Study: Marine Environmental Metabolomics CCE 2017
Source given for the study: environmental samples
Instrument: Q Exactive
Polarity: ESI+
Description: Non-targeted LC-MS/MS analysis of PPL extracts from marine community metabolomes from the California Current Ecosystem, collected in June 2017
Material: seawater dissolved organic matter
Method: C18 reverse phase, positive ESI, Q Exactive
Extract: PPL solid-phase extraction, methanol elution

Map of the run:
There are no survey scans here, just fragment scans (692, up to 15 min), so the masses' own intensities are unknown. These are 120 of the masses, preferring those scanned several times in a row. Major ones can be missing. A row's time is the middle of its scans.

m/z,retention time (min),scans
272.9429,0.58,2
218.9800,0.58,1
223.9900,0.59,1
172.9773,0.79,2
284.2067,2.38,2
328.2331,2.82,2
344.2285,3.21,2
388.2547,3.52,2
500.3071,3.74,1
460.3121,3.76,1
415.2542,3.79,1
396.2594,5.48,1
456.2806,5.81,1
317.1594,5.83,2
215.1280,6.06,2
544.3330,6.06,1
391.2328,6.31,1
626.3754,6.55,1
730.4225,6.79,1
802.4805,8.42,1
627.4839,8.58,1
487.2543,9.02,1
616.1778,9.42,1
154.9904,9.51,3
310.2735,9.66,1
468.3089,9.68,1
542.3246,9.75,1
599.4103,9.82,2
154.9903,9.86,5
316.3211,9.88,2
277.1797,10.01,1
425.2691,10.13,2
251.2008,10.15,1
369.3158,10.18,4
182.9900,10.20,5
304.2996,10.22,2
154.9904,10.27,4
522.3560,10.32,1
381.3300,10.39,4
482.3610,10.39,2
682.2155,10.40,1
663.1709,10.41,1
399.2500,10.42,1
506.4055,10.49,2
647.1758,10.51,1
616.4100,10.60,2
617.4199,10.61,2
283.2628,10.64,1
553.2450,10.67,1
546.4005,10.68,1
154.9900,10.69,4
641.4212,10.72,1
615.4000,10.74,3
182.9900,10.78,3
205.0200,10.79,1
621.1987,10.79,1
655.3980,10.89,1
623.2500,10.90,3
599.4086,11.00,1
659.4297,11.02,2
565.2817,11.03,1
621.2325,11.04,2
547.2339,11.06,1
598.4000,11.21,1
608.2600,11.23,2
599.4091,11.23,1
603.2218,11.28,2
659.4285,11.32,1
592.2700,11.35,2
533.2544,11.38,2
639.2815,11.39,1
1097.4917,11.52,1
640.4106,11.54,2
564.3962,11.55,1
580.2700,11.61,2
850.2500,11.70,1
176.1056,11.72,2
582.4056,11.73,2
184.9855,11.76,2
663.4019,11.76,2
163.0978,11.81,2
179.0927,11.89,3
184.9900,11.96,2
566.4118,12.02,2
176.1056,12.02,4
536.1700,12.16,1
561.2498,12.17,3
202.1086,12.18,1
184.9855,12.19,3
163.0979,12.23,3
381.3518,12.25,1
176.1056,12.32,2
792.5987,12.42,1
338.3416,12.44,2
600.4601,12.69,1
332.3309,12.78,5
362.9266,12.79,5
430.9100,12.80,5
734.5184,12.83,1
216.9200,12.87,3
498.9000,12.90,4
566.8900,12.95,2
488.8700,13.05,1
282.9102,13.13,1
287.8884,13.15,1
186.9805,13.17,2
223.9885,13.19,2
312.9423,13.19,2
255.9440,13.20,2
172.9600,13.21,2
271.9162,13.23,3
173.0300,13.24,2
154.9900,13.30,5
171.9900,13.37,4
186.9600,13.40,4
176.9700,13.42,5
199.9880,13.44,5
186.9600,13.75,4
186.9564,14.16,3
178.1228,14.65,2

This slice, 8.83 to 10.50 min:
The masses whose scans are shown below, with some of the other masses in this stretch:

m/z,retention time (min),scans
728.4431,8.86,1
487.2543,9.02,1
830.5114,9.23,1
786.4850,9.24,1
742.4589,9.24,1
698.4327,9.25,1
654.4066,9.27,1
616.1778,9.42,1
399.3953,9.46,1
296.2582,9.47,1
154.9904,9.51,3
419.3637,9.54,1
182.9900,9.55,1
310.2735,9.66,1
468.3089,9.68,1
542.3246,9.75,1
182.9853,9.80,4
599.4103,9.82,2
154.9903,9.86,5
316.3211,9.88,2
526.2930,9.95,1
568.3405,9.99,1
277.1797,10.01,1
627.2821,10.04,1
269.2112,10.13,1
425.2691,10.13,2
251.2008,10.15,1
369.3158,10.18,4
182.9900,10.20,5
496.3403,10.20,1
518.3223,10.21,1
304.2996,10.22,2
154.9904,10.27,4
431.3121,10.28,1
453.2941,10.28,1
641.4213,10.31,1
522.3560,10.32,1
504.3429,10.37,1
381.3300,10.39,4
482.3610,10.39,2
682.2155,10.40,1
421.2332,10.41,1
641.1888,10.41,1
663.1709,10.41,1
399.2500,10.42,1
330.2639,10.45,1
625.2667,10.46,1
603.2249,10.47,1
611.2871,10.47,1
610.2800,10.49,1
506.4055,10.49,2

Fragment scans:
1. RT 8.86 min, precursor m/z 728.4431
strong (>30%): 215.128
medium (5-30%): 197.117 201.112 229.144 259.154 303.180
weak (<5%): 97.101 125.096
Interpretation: C34H66NO15+; most likely C34H62O15 as [M+NH4]+. No structure assigned.
Chance of each structure for C34H62O15 [M+NH4]+: O=C(O)CCCCCCCC(=O)OCCOCCOCCOCCOCCOCCOCCOCCOC(=O)CCCCCCCC(=O)O (in silico) 0.15; none of these 0.85
Fragment ions: m/z 97.101 C7H13+; m/z 125.096 C8H13O+; m/z 197.117 C11H17O3+; m/z 201.112 C10H17O4+; m/z 215.128 C11H19O4+; m/z 229.144 C12H21O4+; m/z 259.154 C13H23O5+; m/z 303.180 C15H27O6+

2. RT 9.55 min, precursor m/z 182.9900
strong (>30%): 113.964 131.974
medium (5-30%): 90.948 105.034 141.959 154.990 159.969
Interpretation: Reads as inorganic or metal-containing ion.

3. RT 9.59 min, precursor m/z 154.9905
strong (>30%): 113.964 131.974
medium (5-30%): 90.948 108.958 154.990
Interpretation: Reads as inorganic or metal-containing ion.

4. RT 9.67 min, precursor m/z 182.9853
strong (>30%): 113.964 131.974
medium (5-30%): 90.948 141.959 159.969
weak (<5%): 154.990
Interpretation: Reads as inorganic or metal-containing ion.

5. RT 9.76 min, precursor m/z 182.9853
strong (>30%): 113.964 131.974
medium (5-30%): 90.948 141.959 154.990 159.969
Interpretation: Reads as inorganic or metal-containing ion.

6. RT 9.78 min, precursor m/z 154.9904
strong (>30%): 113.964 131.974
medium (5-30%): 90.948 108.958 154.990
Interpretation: Reads as inorganic or metal-containing ion.

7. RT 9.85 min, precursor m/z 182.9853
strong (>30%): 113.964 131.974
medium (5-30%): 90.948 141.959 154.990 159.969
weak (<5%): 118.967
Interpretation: Reads as inorganic or metal-containing ion.

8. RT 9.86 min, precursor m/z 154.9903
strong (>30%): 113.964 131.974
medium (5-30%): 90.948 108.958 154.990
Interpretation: Reads as inorganic or metal-containing ion.

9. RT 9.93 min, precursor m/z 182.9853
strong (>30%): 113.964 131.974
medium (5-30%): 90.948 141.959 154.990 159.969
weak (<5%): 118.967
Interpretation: Reads as inorganic or metal-containing ion.

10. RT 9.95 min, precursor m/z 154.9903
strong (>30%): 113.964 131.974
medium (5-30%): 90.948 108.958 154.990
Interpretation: Reads as inorganic or metal-containing ion.

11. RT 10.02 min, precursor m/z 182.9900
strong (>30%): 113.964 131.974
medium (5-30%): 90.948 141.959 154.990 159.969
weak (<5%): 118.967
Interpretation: Reads as inorganic or metal-containing ion.

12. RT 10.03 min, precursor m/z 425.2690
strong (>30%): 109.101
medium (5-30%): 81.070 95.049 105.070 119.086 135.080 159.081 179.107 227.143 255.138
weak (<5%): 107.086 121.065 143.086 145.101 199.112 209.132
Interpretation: [M+H]+ of C27H36O4; a weak lead is Apo-10a(2)-fucoxanthinal, CC(C=CC=O)=CC=CC=C(C)C=CC=C(C)C(=O)CC12OC1(C)CC(O)CC2(C)C or something close to it.
Chance of each structure for C27H36O4 [M+H]+: Apo-10a(2)-fucoxanthinal, CC(C=CC=O)=CC=CC=C(C)C=CC=C(C)C(=O)CC12OC1(C)CC(O)CC2(C)C 0.40; CC(C=CC=O)=CC=CC=C(C)C=CC=C(C)C(=O)CC(=O)C1(C)CC(O)CC1(C)C (in silico) 0.05; none of these 0.55
Fragment ions: m/z 81.070 C6H9+; m/z 95.049 C6H7O+; m/z 105.070 C8H9+; m/z 109.101 C8H13+; m/z 119.086 C9H11+; m/z 135.080 C9H11O+; m/z 143.086 C11H11+; m/z 145.101 C11H13+; m/z 159.081 C11H11O+; m/z 179.107 C11H15O2+; m/z 227.143 C16H19O+; m/z 255.138 C17H19O2+

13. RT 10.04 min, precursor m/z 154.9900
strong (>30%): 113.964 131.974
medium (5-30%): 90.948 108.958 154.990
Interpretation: Reads as inorganic or metal-containing ion.

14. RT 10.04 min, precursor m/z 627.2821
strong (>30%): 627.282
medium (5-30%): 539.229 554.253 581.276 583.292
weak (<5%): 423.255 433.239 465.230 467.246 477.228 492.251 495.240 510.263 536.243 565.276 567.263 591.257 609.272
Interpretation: Best ion formula, uncertain: C35H39N4O7+.
Chance of each structure for C35H38N4O7 [M+H]+: CCC1c2cc3[nH]c4c(c3C)C(=O)C(O)(C(=O)OC)c4c3nc(cc4[nH]c(cc(n2)C1C)c(C(C)=O)c4C)C(C)C3CCC(=O)O 0.19; none of these 0.81
Fragment ions: m/z 423.255 C28H31N4+; m/z 492.251 C28H34N3O5+; m/z 495.240 C30H31N4O3+; m/z 510.263 C33H36NO4+; m/z 536.243 C34H34NO5+ loss of CH5N3O2; m/z 539.229 C31H31N4O5+ loss of C4H8O2; m/z 554.253 C34H36NO6+ loss of CH3N3O; m/z 581.276 C34H37N4O5+ loss of CH2O2; m/z 583.292 C34H39N4O5+ loss of CO2; m/z 609.272 C35H37N4O6+ loss of H2O; m/z 627.282 C35H39N4O7+ (precursor)

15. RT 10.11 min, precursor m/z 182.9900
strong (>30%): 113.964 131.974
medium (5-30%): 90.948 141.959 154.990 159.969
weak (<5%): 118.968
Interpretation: Reads as inorganic or metal-containing ion.

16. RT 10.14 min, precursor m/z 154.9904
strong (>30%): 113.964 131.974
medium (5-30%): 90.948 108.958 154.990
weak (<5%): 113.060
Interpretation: Reads as inorganic or metal-containing ion.

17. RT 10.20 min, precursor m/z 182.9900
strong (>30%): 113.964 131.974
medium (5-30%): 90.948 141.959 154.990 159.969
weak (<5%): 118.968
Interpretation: Reads as inorganic or metal-containing ion.

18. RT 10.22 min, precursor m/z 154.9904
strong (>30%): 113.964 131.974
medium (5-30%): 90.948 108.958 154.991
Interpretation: Reads as inorganic or metal-containing ion.

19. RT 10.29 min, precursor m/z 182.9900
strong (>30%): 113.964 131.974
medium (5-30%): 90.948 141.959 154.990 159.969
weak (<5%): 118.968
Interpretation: Reads as inorganic or metal-containing ion.

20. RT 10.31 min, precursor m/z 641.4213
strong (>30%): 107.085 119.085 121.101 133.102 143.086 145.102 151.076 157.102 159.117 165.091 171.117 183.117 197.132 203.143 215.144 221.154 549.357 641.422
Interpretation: Ion formula C42H57O5+; adduct and structure open.
Chance of each structure for C42H58O6 [M+H-H2O]+: Fucoxanthin, CC(=O)OC1CC(C)(C)C(=C=CC(C)=CC=CC(C)=CC=CC=C(C)C=CC=C(C)C(=O)CC23OC2(C)CC(O)CC3(C)C)C(C)(O)C1 0.23; none of these 0.77
Fragment ions: m/z 107.085 C8H11+; m/z 119.085 C9H11+; m/z 121.101 C9H13+; m/z 133.102 C10H13+; m/z 143.086 C11H11+; m/z 145.102 C11H13+; m/z 151.076 C9H11O2+; m/z 157.102 C12H13+; m/z 159.117 C12H15+; m/z 165.091 C10H13O2+; m/z 171.117 C13H15+; m/z 183.117 C14H15+; m/z 197.132 C15H17+; m/z 203.143 C14H19O+; m/z 215.144 C15H19O+; m/z 221.154 C14H21O2+; m/z 549.357 C35H49O5+ loss of C7H8; m/z 641.422 C42H57O5+ (precursor)

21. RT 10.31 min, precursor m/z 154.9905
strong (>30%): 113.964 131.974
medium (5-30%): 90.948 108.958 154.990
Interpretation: Reads as inorganic or metal-containing ion.

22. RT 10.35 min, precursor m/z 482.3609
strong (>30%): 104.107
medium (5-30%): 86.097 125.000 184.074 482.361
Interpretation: Likely the lipid LPC O-16:0 (C24H52NO6P, [M+H]+).
Fragment ions: m/z 86.097 C5H12N+; m/z 104.107 C5H14NO+; m/z 125.000 C2H6O4P+; m/z 184.074 C5H15NO4P+; m/z 482.361 C24H53NO6P+ (precursor)

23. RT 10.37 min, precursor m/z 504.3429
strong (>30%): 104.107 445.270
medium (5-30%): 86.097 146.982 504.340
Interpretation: Elutes with scan 22, and the two masses fit one molecule, C24H52NO6P, as [M+H]+ there and [M+Na]+ here. Tentatively the lipid LPC O-16:0 (C24H52NO6P, [M+Na]+).
Fragment ions: m/z 86.097 C5H12N+; m/z 104.107 C5H14NO+; m/z 146.982 C2H5NaO4P+; m/z 445.270 C21H43NaO6P+ loss of C3H9N; m/z 504.340 C24H52NNaO6P+ (precursor)

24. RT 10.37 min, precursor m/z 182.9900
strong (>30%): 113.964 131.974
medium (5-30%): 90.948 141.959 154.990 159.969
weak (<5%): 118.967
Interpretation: Reads as inorganic or metal-containing ion.

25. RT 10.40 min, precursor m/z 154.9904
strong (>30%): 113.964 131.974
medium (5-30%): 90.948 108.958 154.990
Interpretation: Reads as inorganic or metal-containing ion.

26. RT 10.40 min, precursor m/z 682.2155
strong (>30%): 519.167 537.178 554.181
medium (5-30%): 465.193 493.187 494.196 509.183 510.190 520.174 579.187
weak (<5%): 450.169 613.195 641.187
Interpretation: Tentative formulas, best first: C34H36NO14+, score 0.12. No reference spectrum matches.

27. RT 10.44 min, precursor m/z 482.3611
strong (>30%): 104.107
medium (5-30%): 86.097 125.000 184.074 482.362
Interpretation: Likely the lipid LPC O-16:0 (C24H52NO6P, [M+H]+).
Fragment ions: m/z 86.097 C5H12N+; m/z 104.107 C5H14NO+; m/z 125.000 C2H6O4P+; m/z 184.074 C5H15NO4P+; m/z 482.362 C24H53NO6P+ (precursor)

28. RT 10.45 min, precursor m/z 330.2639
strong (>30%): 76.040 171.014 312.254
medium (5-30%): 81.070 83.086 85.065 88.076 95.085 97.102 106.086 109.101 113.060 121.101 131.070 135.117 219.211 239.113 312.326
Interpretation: [M+H]+ of C18H35NO4; a weak lead is 3-hydroxyhexadecanoyl glycine, CCCCCCCCCCCCCC(O)CC(=O)NCC(=O)O or something close to it.
Fragment ions: m/z 76.040 C2H6NO2+; m/z 81.070 C6H9+; m/z 83.086 C6H11+; m/z 85.065 C5H9O+; m/z 88.076 C4H10NO+; m/z 95.085 C7H11+; m/z 97.102 C7H13+; m/z 106.086 C4H12NO2+; m/z 109.101 C8H13+; m/z 113.060 C6H9O2+; m/z 121.101 C9H13+; m/z 131.070 C6H11O3+; m/z 135.117 C10H15+; m/z 219.211 C16H27+; m/z 312.254 C18H34NO3+ loss of H2O

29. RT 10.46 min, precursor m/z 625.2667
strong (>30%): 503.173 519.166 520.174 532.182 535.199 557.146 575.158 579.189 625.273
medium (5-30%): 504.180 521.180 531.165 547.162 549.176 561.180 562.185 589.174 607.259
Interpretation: Best ion formula, uncertain: C35H37N4O7+.

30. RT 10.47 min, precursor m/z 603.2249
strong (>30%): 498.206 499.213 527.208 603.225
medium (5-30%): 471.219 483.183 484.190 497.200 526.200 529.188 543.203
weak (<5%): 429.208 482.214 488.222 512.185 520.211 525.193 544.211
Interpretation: Best ion formula, uncertain: C35H31N4O6+.
Chance of each structure for C35H30N4O6 [M+H]+: C=CC1=C(C)C2=NC1=CC1=C(C)C3=C(O)C(O)(C(=O)OC)C(=C4N=C(C=c5[nH]c(c(C=C)c5C)=C2)C(C)=C4C=CC(=O)O)C3=N1 0.46; none of these 0.54
Fragment ions: m/z 429.208 C29H25N4+; m/z 471.219 C31H27N4O+; m/z 488.222 C33H30NO3+; m/z 497.200 C34H27NO3+•; m/z 498.206 C34H28NO3+; m/z 512.185 C34H26NO4+ loss of CH5N3O2; m/z 525.193 C33H25N4O3+ loss of C2H6O3; m/z 527.208 C33H27N4O3+ loss of C2H4O3; m/z 529.188 C32H25N4O4+ loss of C3H6O2; m/z 543.203 C33H27N4O4+ loss of C2H4O2; m/z 603.225 C35H31N4O6+ (precursor)

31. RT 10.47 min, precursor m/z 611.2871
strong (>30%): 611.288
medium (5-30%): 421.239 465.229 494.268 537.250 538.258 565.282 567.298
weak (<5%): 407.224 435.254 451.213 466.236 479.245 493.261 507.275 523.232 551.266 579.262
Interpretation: C35H39N4O6+; most likely C35H38N4O6 as [M+H]+. No structure assigned. Class: Tetrapyrroles and derivatives.
Chance of each structure for C35H38N4O6 [M+H]+: CCC1=C(C)C2=NC1=CC1=NC(=C(CC(=O)OC)C3=NC(=CC4=NC(=C2)C(CC)=C4C)C(C)C3CCC(=O)O)C(C(=O)O)=C1C (in silico) 0.06; CCC1c2cc3[nH]c4c(c3C)C(=O)C(C(=O)O)c4c3nc(cc4[nH]c(cc(n2)C1C)c(C(C)=O)c4C)C(C)C3CCC(=O)OC 0.06; none of these 0.88
Fragment ions: m/z 407.224 C27H27N4+; m/z 465.229 C29H29N4O2+; m/z 479.245 C30H31N4O2+; m/z 537.250 C32H33N4O4+ loss of C3H6O2; m/z 551.266 C33H35N4O4+ loss of C2H4O2; m/z 565.282 C34H37N4O4+ loss of CH2O2; m/z 567.298 C34H39N4O4+ loss of CO2; m/z 611.288 C35H39N4O6+ (precursor)

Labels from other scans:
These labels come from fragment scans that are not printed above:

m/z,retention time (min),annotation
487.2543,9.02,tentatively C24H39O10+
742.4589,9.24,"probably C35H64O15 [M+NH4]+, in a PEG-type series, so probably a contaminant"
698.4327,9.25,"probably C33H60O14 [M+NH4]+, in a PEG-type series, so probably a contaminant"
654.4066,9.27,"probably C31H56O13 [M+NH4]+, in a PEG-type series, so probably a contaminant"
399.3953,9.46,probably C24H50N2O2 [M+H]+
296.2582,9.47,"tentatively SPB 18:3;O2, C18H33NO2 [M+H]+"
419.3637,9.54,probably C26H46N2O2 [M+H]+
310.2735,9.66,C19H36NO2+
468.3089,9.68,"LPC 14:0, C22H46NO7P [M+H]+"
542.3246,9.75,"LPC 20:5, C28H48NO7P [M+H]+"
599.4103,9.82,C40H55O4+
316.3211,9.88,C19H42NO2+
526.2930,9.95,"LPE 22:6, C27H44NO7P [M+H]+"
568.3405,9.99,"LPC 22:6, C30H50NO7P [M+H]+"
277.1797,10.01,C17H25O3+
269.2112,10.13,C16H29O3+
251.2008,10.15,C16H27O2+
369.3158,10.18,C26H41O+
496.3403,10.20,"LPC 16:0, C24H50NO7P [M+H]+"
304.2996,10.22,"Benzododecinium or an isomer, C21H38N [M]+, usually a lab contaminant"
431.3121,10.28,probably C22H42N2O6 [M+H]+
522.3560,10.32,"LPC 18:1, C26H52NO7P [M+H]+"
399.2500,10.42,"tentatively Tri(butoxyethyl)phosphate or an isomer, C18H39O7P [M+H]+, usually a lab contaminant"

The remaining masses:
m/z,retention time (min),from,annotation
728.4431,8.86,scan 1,probably C34H62O15 [M+NH4]+
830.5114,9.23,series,"probably a PEG-type polymer or detergent, one of a series 44.026 Da apart in neutral mass"
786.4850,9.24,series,"probably a PEG-type polymer or detergent, one of a series 44.026 Da apart in neutral mass"
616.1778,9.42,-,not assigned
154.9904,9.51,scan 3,probably an inorganic or metal-containing ion
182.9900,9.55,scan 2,probably an inorganic or metal-containing ion
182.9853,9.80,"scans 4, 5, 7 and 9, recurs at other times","probably an inorganic or metal-containing ion (perhaps background, or a peak's tail)"
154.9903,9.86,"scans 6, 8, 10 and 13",probably an inorganic or metal-containing ion
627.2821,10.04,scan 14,tentatively C35H39N4O7+
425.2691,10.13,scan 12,"tentatively Apo-10a(2)-fucoxanthinal or an isomer, C27H36O4 [M+H]+"
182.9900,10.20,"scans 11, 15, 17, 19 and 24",probably an inorganic or metal-containing ion
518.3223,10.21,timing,probably [M+Na]+ of the molecule that gives 496.3403 (LPC 16:0)
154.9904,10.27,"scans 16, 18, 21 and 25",probably an inorganic or metal-containing ion
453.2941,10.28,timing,probably [M+Na]+ of the molecule that gives 431.3121 (C22H42N2O6)
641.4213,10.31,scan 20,C42H57O5+
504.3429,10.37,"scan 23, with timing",probably [M+Na]+ of the molecule that gives 482.3610 (likely LPC O-16:0)
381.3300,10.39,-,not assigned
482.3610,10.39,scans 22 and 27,"likely LPC O-16:0, C24H52NO6P [M+H]+"
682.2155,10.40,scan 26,not assigned
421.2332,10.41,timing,"probably [M+Na]+ of the molecule that gives 399.2500 (tentatively Tri(butoxyethyl)phosphate or an isomer), usually a lab contaminant"
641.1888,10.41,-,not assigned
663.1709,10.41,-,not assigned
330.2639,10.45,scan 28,"tentatively 3-hydroxyhexadecanoyl glycine or an isomer, C18H35NO4 [M+H]+"
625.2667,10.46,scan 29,tentatively C35H37N4O7+
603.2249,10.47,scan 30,tentatively C35H31N4O6+
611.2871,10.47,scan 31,probably C35H38N4O6 [M+H]+
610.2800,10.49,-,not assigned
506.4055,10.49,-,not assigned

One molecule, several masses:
- At 10.20 min, 2 masses probably come from one molecule, LPC 16:0 (C24H50NO7P): 496.3403 [M+H]+ and 518.3223 [M+Na]+.
- At 10.28 min, 2 masses probably come from one molecule, C22H42N2O6: 431.3121 [M+H]+ and 453.2941 [M+Na]+.
- At 10.39 min, 2 masses probably come from one molecule, likely LPC O-16:0 (C24H52NO6P): 482.3610 [M+H]+ and 504.3429 [M+Na]+.
- At 10.42 min, 2 masses probably come from one molecule, tentatively Tri(butoxyethyl)phosphate or an isomer (C18H39O7P), usually a lab contaminant: 399.2500 [M+H]+ and 421.2332 [M+Na]+.